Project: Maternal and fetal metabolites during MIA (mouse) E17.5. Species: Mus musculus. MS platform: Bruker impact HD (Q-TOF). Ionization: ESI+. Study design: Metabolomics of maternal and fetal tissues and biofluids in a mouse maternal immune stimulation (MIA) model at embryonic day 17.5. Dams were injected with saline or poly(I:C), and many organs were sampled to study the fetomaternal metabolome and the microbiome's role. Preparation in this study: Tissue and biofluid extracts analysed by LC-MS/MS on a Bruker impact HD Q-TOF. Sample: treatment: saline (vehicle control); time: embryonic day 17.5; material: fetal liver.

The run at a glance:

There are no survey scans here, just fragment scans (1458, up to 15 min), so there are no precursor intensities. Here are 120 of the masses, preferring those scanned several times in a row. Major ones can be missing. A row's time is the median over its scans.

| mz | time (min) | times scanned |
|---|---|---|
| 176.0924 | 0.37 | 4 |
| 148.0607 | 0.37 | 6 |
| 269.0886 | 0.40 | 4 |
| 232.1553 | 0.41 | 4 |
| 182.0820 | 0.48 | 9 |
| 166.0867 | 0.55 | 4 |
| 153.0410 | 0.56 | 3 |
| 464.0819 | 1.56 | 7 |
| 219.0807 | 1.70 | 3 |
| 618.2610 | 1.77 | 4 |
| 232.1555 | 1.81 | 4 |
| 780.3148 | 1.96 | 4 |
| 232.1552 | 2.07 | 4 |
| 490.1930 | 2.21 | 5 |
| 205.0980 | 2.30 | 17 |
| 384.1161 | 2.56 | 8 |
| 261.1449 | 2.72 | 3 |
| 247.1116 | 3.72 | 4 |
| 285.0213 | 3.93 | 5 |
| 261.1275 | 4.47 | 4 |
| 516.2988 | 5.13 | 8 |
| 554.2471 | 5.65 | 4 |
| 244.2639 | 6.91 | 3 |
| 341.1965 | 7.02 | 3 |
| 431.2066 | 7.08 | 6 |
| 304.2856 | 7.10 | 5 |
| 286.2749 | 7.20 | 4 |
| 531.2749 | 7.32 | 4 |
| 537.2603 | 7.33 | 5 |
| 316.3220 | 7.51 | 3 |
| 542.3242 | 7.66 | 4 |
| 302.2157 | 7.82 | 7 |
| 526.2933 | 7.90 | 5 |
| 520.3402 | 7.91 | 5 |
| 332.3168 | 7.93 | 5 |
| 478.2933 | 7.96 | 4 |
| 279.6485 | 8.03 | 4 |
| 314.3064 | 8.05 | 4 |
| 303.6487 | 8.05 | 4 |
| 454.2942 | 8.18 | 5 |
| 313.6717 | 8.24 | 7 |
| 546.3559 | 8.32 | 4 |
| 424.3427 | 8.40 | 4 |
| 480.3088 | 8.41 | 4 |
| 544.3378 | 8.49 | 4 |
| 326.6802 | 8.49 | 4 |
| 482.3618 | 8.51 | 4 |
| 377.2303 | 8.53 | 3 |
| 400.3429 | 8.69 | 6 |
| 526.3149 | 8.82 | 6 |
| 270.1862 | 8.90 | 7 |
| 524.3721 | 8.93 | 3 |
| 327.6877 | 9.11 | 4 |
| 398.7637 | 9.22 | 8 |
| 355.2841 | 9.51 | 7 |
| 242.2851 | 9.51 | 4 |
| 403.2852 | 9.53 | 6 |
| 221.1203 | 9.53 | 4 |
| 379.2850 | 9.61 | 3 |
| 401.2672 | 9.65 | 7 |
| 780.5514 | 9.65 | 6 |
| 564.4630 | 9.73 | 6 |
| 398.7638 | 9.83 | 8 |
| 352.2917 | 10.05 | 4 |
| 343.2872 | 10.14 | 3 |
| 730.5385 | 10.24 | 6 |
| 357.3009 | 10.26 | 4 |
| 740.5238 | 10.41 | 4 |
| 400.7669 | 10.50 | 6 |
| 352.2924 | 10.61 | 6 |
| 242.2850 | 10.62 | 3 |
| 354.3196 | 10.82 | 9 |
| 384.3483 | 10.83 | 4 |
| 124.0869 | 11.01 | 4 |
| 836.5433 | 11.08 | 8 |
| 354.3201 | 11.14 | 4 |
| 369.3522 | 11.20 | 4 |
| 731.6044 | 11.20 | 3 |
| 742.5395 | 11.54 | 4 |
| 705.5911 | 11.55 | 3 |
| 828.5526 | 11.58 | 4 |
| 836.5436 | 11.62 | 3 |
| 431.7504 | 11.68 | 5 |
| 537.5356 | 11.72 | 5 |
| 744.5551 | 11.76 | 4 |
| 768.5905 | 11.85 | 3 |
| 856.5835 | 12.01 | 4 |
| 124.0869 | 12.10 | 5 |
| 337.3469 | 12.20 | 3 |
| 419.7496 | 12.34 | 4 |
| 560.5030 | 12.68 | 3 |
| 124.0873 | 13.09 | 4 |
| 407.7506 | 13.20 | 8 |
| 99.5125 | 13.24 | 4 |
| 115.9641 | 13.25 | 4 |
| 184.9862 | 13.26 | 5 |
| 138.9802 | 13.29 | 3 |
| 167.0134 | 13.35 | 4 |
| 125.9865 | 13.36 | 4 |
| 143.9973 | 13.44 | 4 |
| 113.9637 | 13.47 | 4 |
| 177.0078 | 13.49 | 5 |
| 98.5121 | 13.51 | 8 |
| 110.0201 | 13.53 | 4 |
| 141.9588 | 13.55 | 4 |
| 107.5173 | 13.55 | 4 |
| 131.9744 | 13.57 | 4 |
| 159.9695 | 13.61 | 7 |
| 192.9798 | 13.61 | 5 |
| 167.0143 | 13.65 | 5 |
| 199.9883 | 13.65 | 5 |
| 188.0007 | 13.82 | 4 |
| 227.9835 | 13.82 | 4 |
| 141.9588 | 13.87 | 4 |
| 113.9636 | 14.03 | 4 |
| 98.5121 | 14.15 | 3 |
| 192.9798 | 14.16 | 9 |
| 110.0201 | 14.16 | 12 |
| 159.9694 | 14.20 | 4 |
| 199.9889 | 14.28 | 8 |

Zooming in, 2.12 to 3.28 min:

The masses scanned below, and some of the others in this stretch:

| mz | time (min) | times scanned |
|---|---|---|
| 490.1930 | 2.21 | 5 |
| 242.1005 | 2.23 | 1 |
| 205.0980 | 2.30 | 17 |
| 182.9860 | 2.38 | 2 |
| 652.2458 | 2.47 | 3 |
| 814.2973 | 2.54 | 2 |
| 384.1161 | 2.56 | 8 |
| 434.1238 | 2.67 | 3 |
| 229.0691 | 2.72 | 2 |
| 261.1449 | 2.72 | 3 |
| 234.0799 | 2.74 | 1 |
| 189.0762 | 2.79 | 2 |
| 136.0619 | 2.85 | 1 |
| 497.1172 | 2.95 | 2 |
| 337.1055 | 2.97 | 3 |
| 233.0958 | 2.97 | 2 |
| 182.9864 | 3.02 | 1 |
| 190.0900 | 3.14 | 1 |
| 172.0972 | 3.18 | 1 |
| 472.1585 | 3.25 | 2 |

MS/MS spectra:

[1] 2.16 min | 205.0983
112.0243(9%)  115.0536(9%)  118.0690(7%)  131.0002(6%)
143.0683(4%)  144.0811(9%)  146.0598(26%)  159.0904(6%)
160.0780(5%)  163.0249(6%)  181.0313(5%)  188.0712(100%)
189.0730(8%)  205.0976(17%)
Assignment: [M+H]+ of C11H12N2O2, probably Tryptophan, NC(Cc1c[nH]c2ccccc12)C(=O)O. Confidence 0.77. Likely class: Indoles and derivatives. A better scan would help confirm this.
Candidates for C11H12N2O2 [M+H]+, with the chance of each:
- Tryptophan, NC(Cc1c[nH]c2ccccc12)C(=O)O (77%)
- none of these (23%)
Peaks:
- m/z 205.0976 precursor
- m/z 188.0712 C11H10NO2+ loss of NH3
- m/z 146.0598 C9H8NO+ loss of C2H5NO
- m/z 144.0811 C10H10N+ loss of CH3NO2
- m/z 115.0536 C9H7+ loss of C2H6N2O2

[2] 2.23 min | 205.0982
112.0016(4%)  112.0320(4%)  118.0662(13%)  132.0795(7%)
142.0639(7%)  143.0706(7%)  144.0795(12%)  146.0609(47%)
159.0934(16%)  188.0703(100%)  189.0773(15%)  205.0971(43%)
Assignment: [M+H]+ of C11H12N2O2; best candidate, uncertain: Tryptophan, NC(Cc1c[nH]c2ccccc12)C(=O)O. A better scan would help confirm this. Confidence 0.65.
Candidates for C11H12N2O2 [M+H]+, with the chance of each:
- Tryptophan, NC(Cc1c[nH]c2ccccc12)C(=O)O (65%)
- none of these (35%)
Peaks:
- m/z 205.0971 precursor
- m/z 188.0703 C11H10NO2+ loss of NH3
- m/z 146.0609 C9H8NO+ loss of C2H5NO
- m/z 118.0662 C8H8N+ loss of C3H5NO2

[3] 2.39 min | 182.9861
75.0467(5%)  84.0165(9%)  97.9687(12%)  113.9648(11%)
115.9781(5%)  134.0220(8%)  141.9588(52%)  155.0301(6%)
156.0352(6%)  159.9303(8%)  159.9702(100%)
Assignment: Reads as inorganic or metal-containing ion. Confidence 0.80.

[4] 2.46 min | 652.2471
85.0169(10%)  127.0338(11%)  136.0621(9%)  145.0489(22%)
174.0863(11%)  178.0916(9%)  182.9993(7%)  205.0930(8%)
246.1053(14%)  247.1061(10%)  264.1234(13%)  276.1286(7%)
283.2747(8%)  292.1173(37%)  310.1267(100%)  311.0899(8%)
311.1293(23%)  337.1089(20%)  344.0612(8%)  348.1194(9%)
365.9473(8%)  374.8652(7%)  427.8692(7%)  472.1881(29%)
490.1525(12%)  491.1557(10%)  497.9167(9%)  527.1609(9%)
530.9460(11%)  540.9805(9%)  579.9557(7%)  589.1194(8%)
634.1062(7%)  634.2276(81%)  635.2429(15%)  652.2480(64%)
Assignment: Tentative composition C27H42NO17+. Confidence 0.53.
Peaks:
- m/z 652.2480 precursor
- m/z 635.2429 C27H41NO16+•
- m/z 527.1609 C20H31O16+
- m/z 491.1557 C24H27O11+
- m/z 344.0612 C13H14NO10+
- m/z 337.1089 C20H17O5+
- m/z 311.0899 C18H15O5+
- m/z 292.1173 C15H18NO5+
- m/z 264.1234 C14H18NO4+
- m/z 246.1053 C18H14O+•
- m/z 145.0489 C6H9O4+

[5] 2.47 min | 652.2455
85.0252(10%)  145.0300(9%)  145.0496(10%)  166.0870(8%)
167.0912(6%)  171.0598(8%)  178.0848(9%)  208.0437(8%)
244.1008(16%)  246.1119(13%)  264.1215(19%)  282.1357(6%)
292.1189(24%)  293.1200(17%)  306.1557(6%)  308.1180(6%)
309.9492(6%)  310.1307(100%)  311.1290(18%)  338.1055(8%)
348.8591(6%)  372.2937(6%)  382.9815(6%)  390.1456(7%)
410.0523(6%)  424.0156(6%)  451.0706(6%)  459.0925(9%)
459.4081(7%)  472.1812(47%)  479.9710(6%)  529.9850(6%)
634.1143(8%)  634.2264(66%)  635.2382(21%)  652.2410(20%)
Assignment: Tentative composition C27H42NO17+. Confidence 0.80.
Peaks:
- m/z 652.2410 precursor
- m/z 472.1812 C21H30NO11+
- m/z 451.0706 C16H19O15+
- m/z 338.1055 C19H16NO5+
- m/z 311.1290 C19H19O4+
- m/z 310.1307 C15H20NO6+
- m/z 306.1557 C13H24NO7+
- m/z 292.1189 C15H18NO5+
- m/z 282.1357 C14H20NO5+
- m/z 246.1119 C14H16NO3+
- m/z 167.0912 C6H15O5+
- m/z 166.0870 C9H12NO2+
- m/z 145.0496 C6H9O4+

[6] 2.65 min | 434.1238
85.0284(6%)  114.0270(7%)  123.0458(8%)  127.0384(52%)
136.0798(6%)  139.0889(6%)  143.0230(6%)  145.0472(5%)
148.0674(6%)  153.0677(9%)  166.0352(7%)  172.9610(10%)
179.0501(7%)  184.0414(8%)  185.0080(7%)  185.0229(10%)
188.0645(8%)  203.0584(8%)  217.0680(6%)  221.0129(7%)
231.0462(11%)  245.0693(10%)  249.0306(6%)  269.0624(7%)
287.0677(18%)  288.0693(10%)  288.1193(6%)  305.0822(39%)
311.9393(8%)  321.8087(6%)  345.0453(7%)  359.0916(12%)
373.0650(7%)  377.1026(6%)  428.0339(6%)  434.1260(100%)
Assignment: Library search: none. Formula: undetermined. Losses from the precursor: C2H5NO2 to 359.0916, C5H7NO3 to 305.0822, C8H13NO5 to 231.0462. Low-mass fragments fit 85.0284 C4H5O2+.

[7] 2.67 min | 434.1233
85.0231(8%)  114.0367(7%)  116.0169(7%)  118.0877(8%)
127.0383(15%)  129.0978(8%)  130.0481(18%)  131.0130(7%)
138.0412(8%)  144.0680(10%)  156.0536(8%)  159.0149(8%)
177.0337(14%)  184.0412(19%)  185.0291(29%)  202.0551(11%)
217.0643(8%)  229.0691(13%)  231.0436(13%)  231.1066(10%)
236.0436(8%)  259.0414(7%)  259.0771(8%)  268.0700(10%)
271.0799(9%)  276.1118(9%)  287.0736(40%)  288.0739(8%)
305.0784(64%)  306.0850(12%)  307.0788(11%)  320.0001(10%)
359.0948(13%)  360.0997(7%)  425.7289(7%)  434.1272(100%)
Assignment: Tentative composition C16H24N3O9S+. Confidence 0.55.
Peaks:
- m/z 434.1272 precursor
- m/z 360.0997 C14H20N2O7S+•
- m/z 359.0948 C13H17N3O9+•
- m/z 307.0788 C10H15N2O9+
- m/z 306.0850 C8H20NO9S+
- m/z 305.0784 C14H13N2O6+
- m/z 276.1118 C14H16N2O4+•
- m/z 268.0700 C11H12N2O6+•
- m/z 259.0414 C14H11O3S+
- m/z 236.0436 C10H8N2O5+•
- m/z 231.1066 C11H19O3S+
- m/z 231.0436 C8H11N2O4S+
- m/z 229.0691 C14H13OS+
- m/z 185.0291 C4H9O8+
- m/z 156.0536 C6H8N2O3+•
- m/z 144.0680 C9H8N2+•
- m/z 127.0383 C6H7O3+
- m/z 118.0877 C5H12NO2+
- m/z 116.0169 C4H6NOS+
- m/z 114.0367 C5H8NS+

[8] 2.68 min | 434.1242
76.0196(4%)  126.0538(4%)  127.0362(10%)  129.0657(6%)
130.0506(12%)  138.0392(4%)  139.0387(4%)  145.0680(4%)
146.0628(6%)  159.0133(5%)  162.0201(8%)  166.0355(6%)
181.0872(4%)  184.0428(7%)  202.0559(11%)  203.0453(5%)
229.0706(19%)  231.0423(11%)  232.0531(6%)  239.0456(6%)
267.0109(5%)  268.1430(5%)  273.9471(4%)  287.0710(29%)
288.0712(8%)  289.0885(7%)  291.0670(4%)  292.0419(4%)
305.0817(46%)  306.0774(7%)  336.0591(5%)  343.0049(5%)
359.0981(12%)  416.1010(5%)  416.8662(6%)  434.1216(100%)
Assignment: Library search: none. Formula: undetermined. Losses from the precursor: C5H7NO3 to 305.0817. Low-mass fragments fit 130.0506 C5H8NO3+, 129.0657 C5H9N2O2+.

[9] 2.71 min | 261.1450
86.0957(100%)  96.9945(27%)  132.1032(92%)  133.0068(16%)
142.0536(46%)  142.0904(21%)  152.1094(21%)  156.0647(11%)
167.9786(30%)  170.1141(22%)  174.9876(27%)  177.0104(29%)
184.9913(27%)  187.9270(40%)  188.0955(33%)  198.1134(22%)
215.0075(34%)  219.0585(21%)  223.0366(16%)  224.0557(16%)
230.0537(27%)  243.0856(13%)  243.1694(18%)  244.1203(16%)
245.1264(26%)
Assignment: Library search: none. Formula: undetermined. Losses from the precursor: C5H7NO3 to 132.1032. Low-mass fragments fit 132.1032 C6H14NO2+, 86.0957 C5H12N+. Commonly read as 86.0957 (leucine or isoleucine immonium), though other structures fit.

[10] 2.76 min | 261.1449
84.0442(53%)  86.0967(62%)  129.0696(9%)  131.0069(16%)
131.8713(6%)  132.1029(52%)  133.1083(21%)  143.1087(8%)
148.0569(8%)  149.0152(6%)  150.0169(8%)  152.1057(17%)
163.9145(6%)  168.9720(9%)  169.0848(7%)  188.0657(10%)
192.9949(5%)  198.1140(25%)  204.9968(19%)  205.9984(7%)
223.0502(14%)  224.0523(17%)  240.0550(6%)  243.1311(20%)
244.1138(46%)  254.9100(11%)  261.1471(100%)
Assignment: Tentatively gamma-Glutamylleucine, CC(C)CC(NC(=O)CCC(N)C(=O)O)C(=O)O or a related isomer (C11H20N2O5, [M+H]+).

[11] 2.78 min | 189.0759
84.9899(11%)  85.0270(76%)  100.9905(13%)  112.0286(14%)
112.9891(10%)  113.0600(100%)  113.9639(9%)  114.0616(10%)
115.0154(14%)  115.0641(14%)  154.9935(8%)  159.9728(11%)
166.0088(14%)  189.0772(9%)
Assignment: C8H13O5+; most likely C8H12O5 as [M+H]+. No structure assigned.

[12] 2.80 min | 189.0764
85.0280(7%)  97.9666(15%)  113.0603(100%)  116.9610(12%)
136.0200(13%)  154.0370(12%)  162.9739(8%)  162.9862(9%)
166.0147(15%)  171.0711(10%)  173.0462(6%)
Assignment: C8H13O5+; most likely C8H12O5 as [M+H]+. No structure assigned. A better scan would help confirm this. Confidence 0.70.
Peaks:
- m/z 113.0603 C6H9O2+ loss of C2H4O3
- m/z 85.0280 C4H5O2+

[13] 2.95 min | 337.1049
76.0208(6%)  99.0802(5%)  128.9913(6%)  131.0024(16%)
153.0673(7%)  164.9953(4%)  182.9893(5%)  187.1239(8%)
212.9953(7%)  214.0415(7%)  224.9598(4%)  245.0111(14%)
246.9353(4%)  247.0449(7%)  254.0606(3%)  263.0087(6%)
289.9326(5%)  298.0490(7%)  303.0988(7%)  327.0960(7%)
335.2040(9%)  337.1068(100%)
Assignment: Tentative composition C18H18NaO5+. This ion alone may not settle the call.

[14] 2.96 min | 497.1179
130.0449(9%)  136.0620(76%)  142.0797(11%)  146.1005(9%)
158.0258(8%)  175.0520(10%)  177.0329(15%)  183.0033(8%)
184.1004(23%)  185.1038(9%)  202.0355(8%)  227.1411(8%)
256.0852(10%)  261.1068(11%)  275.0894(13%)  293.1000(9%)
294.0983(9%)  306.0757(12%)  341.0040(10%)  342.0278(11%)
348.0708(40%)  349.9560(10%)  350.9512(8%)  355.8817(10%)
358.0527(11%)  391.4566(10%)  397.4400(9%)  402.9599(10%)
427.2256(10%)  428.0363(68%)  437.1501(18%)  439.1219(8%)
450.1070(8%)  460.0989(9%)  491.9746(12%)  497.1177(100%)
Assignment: Tentative composition C18H22N6O9P+. Confidence 0.64.
Candidates for C18H21N6O9P [M+H]+, with the chance of each:
- 2-Amino-3-hydroxy-4-methylbenzoyl-AMP, Cc1ccc(C(=O)OP(=O)(O)OCC2OC(n3cnc4c(N)ncnc43)C(O)C2O)c(N)c1O (39%)
- Cc1ncc(COP(=O)(O)OC2C(CO)OC(n3cnc4c(N)ncnc43)C2O)c(C=O)c1O (3%)
- none of these (58%)
Peaks:
- m/z 497.1177 precursor
- m/z 450.1070 C17H19N6O7P+•
- m/z 358.0527 C11H13N5O7P+
- m/z 342.0278 C15H9N3O5P+
- m/z 175.0520 C7H12O3P+
- m/z 136.0620 C5H6N5+

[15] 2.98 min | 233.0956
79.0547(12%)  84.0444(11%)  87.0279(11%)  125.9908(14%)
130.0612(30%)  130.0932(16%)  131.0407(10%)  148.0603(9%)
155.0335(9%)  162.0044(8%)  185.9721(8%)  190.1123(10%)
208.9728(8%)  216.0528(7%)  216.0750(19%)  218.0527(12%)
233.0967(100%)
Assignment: Tentative composition C9H17N2O3S+. A better scan would help confirm this.

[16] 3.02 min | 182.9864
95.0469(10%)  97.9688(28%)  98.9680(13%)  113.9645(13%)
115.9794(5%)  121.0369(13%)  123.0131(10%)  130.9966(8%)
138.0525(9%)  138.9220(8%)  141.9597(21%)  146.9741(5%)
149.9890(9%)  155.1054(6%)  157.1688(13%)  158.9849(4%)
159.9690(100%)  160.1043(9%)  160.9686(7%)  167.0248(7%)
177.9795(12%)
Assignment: Reads as inorganic or metal-containing ion. Confidence 0.80.

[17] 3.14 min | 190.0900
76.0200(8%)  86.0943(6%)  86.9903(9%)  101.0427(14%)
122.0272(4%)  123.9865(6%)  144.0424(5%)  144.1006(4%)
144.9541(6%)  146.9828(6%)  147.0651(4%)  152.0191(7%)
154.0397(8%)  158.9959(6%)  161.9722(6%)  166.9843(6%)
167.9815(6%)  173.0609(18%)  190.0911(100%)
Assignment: C8H16NO2S+; most likely C8H15NO2S as [M+H]+. No structure assigned.

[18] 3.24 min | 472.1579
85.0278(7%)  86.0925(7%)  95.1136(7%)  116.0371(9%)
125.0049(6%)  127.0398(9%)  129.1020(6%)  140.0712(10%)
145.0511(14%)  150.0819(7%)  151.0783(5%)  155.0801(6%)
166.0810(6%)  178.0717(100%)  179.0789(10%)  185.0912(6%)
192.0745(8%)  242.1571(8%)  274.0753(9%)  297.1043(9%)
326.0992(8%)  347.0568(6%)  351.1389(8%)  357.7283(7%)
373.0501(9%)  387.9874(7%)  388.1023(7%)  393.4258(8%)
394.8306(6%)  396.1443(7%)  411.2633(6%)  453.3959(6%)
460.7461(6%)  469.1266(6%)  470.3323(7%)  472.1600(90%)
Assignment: Tentative composition C20H22N7O7+. Confidence 0.68. Likely class: Carboxylic acids and derivatives.
Candidates for C20H21N7O7 [M+H]+, with the chance of each:
- 10-Formyldihydrofolate, Nc1nc2c(c(=O)[nH]1)N=C(CN(C=O)c1ccc(C(=O)NC(CCC(=O)O)C(=O)O)cc1)CN2 (46%)
- Nc1nc2c(c(=O)[nH]1)N1C(=O)N(c3ccc(C(=O)NC(CCC(=O)O)C(=O)O)cc3)CC1CN2 (4%)
- none of these (50%)
Peaks:
- m/z 472.1600 precursor
- m/z 396.1443 C18H18N7O4+ loss of C2H4O3
- m/z 140.0712 C7H10NO2+
- m/z 129.1020 C6H13N2O+
- m/z 127.0398 C6H7O3+
- m/z 85.0278 C4H5O2+

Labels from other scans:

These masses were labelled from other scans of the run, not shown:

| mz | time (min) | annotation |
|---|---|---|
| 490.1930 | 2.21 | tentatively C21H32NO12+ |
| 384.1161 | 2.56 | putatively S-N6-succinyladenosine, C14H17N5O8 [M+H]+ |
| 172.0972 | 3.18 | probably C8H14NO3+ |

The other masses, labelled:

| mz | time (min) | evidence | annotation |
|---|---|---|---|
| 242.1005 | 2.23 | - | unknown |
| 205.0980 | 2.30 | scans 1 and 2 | likely Tryptophan, C11H12N2O2 [M+H]+ |
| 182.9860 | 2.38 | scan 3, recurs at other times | probably an inorganic or metal-containing ion (perhaps background, or a peak's tail) |
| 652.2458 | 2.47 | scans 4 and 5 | tentatively C27H42NO17+ |
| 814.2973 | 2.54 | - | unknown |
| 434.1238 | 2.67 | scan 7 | tentatively C16H24N3O9S+ |
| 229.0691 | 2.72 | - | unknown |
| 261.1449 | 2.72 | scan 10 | tentatively gamma-Glutamylleucine or an isomer, C11H20N2O5 [M+H]+ |
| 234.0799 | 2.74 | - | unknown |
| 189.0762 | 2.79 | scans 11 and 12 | probably C8H12O5 [M+H]+ |
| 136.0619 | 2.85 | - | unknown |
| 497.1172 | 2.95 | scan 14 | tentatively C18H22N6O9P+ |
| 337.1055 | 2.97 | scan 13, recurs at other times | tentatively C18H18NaO5+ (perhaps background, or a peak's tail) |
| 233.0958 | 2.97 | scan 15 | tentatively C9H17N2O3S+ |
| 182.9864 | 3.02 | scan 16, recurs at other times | probably an inorganic or metal-containing ion (perhaps background, or a peak's tail) |
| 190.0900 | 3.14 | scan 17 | probably C8H15NO2S [M+H]+ |
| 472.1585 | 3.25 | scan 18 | tentatively C20H22N7O7+ |